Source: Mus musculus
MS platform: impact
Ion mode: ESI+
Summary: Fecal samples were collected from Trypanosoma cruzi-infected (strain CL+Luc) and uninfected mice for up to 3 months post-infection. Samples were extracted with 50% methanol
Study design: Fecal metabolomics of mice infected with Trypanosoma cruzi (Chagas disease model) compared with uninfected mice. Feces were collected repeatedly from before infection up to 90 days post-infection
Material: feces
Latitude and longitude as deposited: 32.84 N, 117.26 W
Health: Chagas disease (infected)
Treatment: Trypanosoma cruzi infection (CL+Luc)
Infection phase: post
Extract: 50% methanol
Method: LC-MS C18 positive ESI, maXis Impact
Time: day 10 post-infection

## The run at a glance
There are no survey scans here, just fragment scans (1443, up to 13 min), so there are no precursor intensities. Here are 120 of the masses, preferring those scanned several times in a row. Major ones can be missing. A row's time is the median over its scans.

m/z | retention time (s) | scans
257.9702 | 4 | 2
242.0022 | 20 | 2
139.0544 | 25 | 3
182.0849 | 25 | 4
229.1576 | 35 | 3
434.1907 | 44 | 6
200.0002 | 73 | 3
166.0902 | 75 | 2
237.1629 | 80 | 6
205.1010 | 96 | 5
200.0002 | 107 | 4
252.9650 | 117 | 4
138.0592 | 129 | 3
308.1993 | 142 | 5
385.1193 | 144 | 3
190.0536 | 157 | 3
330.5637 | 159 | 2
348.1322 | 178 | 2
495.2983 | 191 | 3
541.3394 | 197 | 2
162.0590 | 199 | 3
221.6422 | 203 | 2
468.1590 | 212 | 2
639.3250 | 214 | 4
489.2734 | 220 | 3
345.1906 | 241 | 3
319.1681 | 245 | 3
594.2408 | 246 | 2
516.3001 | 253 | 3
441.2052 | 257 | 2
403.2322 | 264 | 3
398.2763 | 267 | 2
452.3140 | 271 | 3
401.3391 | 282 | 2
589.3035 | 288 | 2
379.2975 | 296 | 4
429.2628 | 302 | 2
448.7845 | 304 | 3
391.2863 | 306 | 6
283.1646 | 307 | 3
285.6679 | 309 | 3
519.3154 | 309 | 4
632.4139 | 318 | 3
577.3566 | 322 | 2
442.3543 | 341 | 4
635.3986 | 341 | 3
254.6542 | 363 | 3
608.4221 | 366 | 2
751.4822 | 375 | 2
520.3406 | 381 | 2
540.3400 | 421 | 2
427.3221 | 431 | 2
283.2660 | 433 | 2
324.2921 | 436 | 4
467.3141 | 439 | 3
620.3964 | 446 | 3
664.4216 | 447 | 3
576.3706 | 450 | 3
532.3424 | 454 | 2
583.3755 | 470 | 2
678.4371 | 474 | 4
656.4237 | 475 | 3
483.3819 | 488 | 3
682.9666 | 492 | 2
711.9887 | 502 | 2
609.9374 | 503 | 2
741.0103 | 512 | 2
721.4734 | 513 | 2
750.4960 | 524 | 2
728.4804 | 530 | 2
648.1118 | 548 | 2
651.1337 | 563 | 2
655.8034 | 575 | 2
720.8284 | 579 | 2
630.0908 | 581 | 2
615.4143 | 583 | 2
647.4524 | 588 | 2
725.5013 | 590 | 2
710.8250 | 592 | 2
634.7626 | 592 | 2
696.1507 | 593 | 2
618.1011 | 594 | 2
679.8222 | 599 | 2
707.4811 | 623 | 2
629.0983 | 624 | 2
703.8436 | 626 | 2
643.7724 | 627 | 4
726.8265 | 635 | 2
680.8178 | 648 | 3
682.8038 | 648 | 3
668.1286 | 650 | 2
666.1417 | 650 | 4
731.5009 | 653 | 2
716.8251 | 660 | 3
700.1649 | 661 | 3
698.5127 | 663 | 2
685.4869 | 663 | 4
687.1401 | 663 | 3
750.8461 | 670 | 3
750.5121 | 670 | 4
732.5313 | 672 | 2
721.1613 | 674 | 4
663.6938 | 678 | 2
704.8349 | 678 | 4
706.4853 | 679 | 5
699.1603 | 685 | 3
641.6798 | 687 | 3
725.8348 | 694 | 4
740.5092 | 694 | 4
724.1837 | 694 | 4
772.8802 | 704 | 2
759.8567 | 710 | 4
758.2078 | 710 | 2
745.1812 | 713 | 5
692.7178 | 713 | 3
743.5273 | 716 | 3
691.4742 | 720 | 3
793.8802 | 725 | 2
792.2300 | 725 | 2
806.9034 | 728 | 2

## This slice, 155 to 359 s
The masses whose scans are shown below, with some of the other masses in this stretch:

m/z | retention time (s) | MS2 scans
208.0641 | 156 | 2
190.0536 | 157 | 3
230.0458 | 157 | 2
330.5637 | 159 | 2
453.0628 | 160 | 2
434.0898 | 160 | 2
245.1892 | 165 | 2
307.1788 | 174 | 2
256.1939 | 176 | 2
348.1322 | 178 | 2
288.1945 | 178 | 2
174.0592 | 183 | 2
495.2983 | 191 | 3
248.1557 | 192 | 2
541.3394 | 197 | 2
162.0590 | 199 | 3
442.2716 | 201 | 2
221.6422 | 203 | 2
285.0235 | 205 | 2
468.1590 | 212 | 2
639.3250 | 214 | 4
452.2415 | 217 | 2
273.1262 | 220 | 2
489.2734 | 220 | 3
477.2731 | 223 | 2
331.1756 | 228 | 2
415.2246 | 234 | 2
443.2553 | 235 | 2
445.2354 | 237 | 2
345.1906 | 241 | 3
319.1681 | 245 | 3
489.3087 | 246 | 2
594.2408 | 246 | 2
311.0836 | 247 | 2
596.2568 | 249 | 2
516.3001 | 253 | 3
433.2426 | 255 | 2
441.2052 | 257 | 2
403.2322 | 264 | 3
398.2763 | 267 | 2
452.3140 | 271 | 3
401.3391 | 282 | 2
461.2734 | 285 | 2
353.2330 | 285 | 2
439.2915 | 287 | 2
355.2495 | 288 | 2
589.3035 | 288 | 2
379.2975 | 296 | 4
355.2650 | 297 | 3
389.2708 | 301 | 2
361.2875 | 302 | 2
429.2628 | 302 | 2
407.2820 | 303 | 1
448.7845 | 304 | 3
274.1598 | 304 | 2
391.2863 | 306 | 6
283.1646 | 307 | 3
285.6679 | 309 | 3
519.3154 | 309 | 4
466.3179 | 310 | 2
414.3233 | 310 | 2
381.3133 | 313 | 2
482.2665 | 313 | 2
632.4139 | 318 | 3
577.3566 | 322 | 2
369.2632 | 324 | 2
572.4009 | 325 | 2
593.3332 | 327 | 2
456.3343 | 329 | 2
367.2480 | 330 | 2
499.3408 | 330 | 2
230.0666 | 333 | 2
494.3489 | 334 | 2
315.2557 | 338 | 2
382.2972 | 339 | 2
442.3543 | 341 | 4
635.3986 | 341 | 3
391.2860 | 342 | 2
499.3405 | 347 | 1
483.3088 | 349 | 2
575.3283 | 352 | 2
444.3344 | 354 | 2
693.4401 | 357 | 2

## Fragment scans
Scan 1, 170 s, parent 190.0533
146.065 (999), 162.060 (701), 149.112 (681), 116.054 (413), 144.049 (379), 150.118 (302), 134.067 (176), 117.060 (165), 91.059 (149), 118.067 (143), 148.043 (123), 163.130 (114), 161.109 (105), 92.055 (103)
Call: The ion is C7H12NO3S+. Confidence 0.94. Likely class: Carboxylic acids and derivatives.
Chance of each structure for C7H11NO3S [M+H]+: CC(NC1CCSC1=O)C(=O)O, p=0.23; CC1(C)SCC(C(=O)O)N1C=O, p=0.04; none of these, p=0.73
Assigned peaks: 91.059: C4H11S+ (loss of C3HNO3); 92.055: C3H10NS+ (loss of C4H2O3); 116.054: C5H10NS+ (loss of C2H2O3); 144.049: C6H10NOS+ (loss of CH2O2); 146.065: C6H12NOS+ (loss of CO2); 148.043: C5H10NO2S+ (loss of C2H2O); 162.060: C6H12NO2S+ (loss of CO)

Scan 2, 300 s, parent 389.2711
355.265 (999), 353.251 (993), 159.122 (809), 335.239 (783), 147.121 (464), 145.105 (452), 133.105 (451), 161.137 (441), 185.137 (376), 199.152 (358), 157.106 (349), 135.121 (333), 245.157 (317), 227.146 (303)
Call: The ion is C24H37O4+. Much of the strong signal is not assigned to this ion.

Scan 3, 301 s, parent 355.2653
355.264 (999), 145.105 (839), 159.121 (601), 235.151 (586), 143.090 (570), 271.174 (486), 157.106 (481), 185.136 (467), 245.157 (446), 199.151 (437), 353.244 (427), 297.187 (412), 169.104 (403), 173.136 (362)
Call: The ion is C24H35O2+. A better scan would help confirm this.

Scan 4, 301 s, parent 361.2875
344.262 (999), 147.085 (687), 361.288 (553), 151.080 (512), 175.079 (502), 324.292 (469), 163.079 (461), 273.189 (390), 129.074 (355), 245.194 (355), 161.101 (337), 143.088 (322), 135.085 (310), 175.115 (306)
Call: Ion formula probably C22H37N2O2+. Much of the strong signal is not assigned to this ion.

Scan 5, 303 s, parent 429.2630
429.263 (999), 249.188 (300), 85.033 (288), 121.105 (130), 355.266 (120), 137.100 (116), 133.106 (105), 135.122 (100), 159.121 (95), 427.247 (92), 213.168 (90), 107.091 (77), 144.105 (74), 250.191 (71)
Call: Ion formula probably C24H38NaO5+.

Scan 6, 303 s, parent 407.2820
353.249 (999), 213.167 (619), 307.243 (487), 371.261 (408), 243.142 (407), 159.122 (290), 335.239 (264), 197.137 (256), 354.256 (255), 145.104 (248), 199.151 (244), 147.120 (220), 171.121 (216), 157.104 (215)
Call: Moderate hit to 3-alpha-7-beta-12-keto, CC(CCC(=O)O)C1CCC2C3C(O)CC4CC(O)CCC4(C)C3CC(=O)C12C; C24H38O5 as [M+H]+. The formula is firmer than the structure. (Lipids and lipid-like molecules > Steroids and steroid derivatives).
Assigned peaks: 199.151: C15H19+; 213.167: C16H21+ (loss of C8H18O5); 307.243: C23H31+; 335.239: C24H31O+; 353.249: C24H33O2+ (loss of 3 H2O); 371.261: C24H35O3+ (loss of 2 H2O)

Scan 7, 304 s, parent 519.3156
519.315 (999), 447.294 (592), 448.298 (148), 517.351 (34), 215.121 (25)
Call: Ion formula probably C24H48NaO10+. This ion alone may not settle the call. Confidence 0.64.

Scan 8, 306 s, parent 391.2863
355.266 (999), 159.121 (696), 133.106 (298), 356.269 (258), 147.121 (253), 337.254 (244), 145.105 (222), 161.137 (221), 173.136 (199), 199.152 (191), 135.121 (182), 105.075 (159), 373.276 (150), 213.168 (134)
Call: The ion is C24H39O4+. A better scan would help confirm this. Much of the strong signal is not assigned to this ion.

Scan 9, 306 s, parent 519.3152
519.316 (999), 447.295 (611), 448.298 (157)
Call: Ion formula probably C24H48NaO10+. This ion alone may not settle the call. Confidence 0.71.

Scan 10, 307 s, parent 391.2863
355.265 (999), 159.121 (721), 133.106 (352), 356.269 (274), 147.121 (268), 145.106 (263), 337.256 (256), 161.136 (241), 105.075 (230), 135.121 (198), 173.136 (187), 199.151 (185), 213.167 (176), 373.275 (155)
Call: The ion is C24H39O4+. A better scan would help confirm this. Much of the strong signal is not assigned to this ion.

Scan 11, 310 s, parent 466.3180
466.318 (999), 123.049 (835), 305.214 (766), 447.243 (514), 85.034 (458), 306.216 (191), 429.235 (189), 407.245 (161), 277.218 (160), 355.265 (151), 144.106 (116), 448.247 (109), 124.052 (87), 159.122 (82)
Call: The ion is C26H44NO6+.

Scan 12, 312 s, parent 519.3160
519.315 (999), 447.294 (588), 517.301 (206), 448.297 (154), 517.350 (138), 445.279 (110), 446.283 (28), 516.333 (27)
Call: Ion C24H48NaO10+, likely [M+Na]+ of C24H48O10; structure open. Confidence 0.79. Likely class: Carboxylic acids and derivatives. A better scan would help confirm this.
Chance of each structure for C24H48O10 [M+Na]+: CC(O)COC(C)COC(C)COC(C)COC(C)COC(C)COC(C)COCCC(=O)O, p=0.16; CC(O)COC(C)COC(C)COC(C)COC(C)COC(C)COC(C)COC(C)C(=O)O (in silico), p=0.03; none of these, p=0.81

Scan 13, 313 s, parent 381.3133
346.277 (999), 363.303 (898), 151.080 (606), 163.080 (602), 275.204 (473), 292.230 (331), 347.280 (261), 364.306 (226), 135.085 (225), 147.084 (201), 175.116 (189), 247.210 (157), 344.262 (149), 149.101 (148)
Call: Ion formula probably C22H41N2O3+. A better scan would help confirm this. Much of the strong signal is not assigned to this ion.

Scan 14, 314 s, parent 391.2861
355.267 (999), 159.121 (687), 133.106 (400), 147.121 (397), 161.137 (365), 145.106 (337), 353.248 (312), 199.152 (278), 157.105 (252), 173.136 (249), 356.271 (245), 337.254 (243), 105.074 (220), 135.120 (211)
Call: The ion is C24H39O4+. A better scan would help confirm this. Much of the strong signal is not assigned to this ion.

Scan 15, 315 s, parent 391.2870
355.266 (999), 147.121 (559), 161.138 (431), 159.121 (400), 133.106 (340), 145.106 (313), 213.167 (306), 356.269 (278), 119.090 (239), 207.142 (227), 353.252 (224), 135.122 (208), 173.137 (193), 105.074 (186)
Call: The ion is C24H39O4+. A better scan would help confirm this. Much of the strong signal is not assigned to this ion.

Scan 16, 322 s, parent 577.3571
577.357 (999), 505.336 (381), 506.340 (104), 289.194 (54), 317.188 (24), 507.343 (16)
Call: Ion formula probably C40H46N2Na+. This ion alone may not settle the call.

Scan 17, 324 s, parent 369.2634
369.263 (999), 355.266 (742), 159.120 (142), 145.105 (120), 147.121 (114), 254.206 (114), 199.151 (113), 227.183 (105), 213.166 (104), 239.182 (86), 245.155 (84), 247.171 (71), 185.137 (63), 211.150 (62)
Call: Ion formula probably C21H37O5+. This ion alone may not settle the call.

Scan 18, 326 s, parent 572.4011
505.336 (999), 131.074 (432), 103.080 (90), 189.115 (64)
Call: The ion is C27H58NO11+. Confidence 0.94. Likely class: Organooxygen compounds. A better scan would help confirm this.
Assigned peaks: 189.115: C9H17O4+; 505.336: C26H49O9+

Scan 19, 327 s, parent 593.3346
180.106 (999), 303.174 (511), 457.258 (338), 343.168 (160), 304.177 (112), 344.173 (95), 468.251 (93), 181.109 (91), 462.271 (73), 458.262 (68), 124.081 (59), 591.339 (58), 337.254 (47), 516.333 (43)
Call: The ion is C33H45N4O6+.

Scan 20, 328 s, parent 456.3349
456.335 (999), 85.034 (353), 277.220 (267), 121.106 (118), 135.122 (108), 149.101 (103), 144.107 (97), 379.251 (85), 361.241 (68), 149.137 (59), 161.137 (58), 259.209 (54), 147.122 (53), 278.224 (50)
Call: Ion formula probably C25H46NO6+.

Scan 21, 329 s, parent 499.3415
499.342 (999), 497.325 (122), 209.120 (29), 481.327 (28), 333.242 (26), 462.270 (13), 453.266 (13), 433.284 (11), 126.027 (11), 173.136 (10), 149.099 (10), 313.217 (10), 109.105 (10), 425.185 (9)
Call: Ion formula probably C29H48NaO5+.

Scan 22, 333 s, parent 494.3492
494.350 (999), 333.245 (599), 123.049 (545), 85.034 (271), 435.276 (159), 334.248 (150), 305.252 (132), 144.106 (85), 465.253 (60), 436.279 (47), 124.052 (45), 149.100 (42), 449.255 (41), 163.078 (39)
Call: Ion formula probably C28H48NO6+. A better scan would help confirm this.

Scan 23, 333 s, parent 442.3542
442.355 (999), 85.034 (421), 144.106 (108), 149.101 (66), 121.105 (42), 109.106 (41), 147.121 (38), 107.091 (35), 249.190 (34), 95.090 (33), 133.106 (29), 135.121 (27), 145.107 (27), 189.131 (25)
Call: Ion formula probably C25H48NO5+. A better scan would help confirm this.

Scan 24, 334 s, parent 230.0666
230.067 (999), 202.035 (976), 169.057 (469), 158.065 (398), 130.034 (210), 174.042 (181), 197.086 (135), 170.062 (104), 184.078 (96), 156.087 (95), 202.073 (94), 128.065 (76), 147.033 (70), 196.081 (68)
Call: Ion formula probably C13H12NOS+. A better scan would help confirm this. Confidence 0.72.
Assigned peaks: 130.034: C5H8NOS+ (loss of C8H4); 184.078: C12H10NO+ (loss of CH2S); 202.035: C11H8NOS+ (loss of C2H4); 230.067: C13H12NOS+ (precursor)

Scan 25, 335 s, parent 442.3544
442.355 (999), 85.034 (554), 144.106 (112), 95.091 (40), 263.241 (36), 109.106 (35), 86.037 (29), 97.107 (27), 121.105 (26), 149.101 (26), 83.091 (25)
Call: Ion formula probably C25H48NO5+.

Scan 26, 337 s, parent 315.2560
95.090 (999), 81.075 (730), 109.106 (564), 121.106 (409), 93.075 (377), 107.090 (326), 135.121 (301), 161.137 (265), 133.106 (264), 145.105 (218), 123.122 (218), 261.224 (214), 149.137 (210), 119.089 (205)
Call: Ion C18H35O4+, likely [M+H]+ of C18H34O4; structure open. Much of the strong signal is not assigned to this ion.

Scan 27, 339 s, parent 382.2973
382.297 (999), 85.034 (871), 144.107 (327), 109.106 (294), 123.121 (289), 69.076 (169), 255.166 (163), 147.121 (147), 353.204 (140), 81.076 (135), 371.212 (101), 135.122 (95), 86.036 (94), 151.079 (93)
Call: Ion formula probably C22H40NO4+. A better scan would help confirm this. Much of the strong signal is not assigned to this ion.

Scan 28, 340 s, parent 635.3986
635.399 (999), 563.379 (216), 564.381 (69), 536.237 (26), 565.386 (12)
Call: Ion formula probably C30H60NaO12+. This ion alone may not settle the call. Confidence 0.69.

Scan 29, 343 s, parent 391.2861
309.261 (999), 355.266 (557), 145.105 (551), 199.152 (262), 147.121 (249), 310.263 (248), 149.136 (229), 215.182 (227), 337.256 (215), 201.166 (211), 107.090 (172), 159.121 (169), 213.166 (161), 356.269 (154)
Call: The ion is C24H39O4+. A better scan would help confirm this.

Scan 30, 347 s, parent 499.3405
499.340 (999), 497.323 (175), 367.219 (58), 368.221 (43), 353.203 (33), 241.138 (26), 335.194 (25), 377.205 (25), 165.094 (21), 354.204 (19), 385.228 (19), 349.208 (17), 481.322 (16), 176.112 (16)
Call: Ion formula probably C29H48NaO5+. A better scan would help confirm this.

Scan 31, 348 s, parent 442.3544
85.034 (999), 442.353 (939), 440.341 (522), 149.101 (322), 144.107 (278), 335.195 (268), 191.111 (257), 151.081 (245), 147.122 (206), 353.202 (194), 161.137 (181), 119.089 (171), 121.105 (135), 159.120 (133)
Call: Ion formula probably C25H48NO5+. A better scan would help confirm this. Much of the strong signal is not assigned to this ion.

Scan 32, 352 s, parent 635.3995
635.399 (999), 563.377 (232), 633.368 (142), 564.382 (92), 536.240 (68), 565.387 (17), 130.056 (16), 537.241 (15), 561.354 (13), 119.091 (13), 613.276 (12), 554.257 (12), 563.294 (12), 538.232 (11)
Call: The ion is C30H60NaO12+. This ion alone may not settle the call.

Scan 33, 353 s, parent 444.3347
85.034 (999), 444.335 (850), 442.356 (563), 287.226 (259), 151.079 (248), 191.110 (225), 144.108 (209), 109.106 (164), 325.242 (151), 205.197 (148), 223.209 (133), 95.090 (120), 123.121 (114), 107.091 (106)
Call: Ion formula probably C24H46NO6+. Much of the strong signal is not assigned to this ion.

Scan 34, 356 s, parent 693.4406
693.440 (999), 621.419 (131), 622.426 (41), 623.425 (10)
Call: Ion C33H66NaO13+, likely [M+Na]+ of C33H66O13; structure open. This ion alone may not settle the call. Confidence 0.77.

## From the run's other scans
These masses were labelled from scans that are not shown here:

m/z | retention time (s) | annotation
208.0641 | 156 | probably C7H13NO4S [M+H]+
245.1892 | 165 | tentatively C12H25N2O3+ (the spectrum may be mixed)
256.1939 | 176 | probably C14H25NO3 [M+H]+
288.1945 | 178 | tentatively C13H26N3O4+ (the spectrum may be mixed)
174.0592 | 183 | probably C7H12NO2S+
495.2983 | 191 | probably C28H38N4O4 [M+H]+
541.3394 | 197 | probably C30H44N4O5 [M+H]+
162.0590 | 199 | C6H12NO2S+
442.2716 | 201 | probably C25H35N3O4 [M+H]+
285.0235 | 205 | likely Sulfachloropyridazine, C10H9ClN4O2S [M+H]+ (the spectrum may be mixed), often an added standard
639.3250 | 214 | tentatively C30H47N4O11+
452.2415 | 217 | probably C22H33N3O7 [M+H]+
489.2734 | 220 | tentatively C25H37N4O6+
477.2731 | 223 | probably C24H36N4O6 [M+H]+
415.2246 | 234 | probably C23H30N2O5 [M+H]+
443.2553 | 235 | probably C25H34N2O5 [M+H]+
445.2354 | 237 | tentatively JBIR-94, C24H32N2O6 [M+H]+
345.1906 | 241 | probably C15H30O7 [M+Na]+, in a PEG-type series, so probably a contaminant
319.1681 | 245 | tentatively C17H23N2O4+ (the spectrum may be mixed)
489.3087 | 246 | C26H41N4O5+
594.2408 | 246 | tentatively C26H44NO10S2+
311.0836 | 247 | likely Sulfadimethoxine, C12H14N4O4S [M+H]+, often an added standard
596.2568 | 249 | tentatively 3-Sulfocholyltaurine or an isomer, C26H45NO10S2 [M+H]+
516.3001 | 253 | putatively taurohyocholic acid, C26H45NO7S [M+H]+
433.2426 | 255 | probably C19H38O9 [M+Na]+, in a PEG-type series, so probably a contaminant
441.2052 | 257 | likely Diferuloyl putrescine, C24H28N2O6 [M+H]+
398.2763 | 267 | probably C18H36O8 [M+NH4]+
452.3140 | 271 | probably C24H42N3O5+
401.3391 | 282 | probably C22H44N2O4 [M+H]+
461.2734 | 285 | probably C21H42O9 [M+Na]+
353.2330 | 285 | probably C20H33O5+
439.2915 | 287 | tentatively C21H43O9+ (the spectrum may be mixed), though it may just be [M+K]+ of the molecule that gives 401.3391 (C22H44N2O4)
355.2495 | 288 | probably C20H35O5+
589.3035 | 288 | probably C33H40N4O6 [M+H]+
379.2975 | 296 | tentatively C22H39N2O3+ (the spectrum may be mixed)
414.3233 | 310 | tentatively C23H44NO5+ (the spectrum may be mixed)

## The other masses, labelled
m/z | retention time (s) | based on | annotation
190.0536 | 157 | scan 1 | C7H12NO3S+
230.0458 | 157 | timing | probably [M+Na]+ of the molecule that gives 208.0641 (C7H13NO4S)
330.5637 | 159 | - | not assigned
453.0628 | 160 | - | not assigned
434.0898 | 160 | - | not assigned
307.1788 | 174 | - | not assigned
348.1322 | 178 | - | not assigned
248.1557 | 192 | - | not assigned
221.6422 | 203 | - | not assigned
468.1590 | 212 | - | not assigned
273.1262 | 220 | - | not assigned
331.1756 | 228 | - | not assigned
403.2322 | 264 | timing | probably [M+Na]+ of the molecule that gives 398.2763 (C18H36O8)
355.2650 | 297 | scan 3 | probably C24H35O2+
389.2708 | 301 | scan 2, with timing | probably [M+H-H2O]+ of the molecule that gives 407.2820 (tentatively 3-alpha-7-beta-12-keto or an isomer)
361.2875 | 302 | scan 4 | tentatively C22H37N2O2+ (the spectrum may be mixed)
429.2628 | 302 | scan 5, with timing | probably [M+Na]+ of the molecule that gives 407.2820 (tentatively 3-alpha-7-beta-12-keto or an isomer)
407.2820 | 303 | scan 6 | tentatively 3-alpha-7-beta-12-keto or an isomer, C24H38O5 [M+H]+
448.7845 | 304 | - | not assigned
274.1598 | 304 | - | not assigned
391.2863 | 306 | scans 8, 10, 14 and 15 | probably C24H39O4+ (the spectrum may be mixed)
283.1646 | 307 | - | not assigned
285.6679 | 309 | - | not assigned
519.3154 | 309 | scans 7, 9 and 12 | probably C24H48O10 [M+Na]+
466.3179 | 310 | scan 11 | probably C26H44NO6+
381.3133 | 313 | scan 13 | tentatively C22H41N2O3+ (the spectrum may be mixed)
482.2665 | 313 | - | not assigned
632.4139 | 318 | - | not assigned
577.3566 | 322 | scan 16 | tentatively C40H46N2Na+
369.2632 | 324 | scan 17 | tentatively C21H37O5+
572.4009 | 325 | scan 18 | probably C27H58NO11+
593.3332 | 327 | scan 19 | probably C33H45N4O6+
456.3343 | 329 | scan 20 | tentatively C25H46NO6+
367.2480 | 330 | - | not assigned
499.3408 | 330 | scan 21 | tentatively C29H48NaO5+
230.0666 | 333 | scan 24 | tentatively C13H12NOS+
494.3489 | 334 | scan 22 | tentatively C28H48NO6+
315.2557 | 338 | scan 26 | probably C18H34O4 [M+H]+ (the spectrum may be mixed)
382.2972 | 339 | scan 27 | tentatively C22H40NO4+ (the spectrum may be mixed)
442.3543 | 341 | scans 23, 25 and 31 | tentatively C25H48NO5+
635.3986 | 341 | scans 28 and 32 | tentatively C30H60NaO12+
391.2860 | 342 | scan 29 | probably C24H39O4+
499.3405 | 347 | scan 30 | tentatively C29H48NaO5+
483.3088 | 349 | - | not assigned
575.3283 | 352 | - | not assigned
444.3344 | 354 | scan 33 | tentatively C24H46NO6+ (the spectrum may be mixed)
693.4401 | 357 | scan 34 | probably C33H66O13 [M+Na]+

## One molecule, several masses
- At 156 s, 2 masses probably come from one molecule, C7H13NO4S: 208.0641 [M+H]+ and 230.0458 [M+Na]+.
- At 267 s, 2 masses probably come from one molecule, C18H36O8: 398.2763 [M+NH4]+ and 403.2322 [M+Na]+.
- At 303 s, 3 masses probably come from one molecule, tentatively 3-alpha-7-beta-12-keto or an isomer (C24H38O5): 407.2820 [M+H]+, 429.2628 [M+Na]+ and 389.2708 [M+H-H2O]+.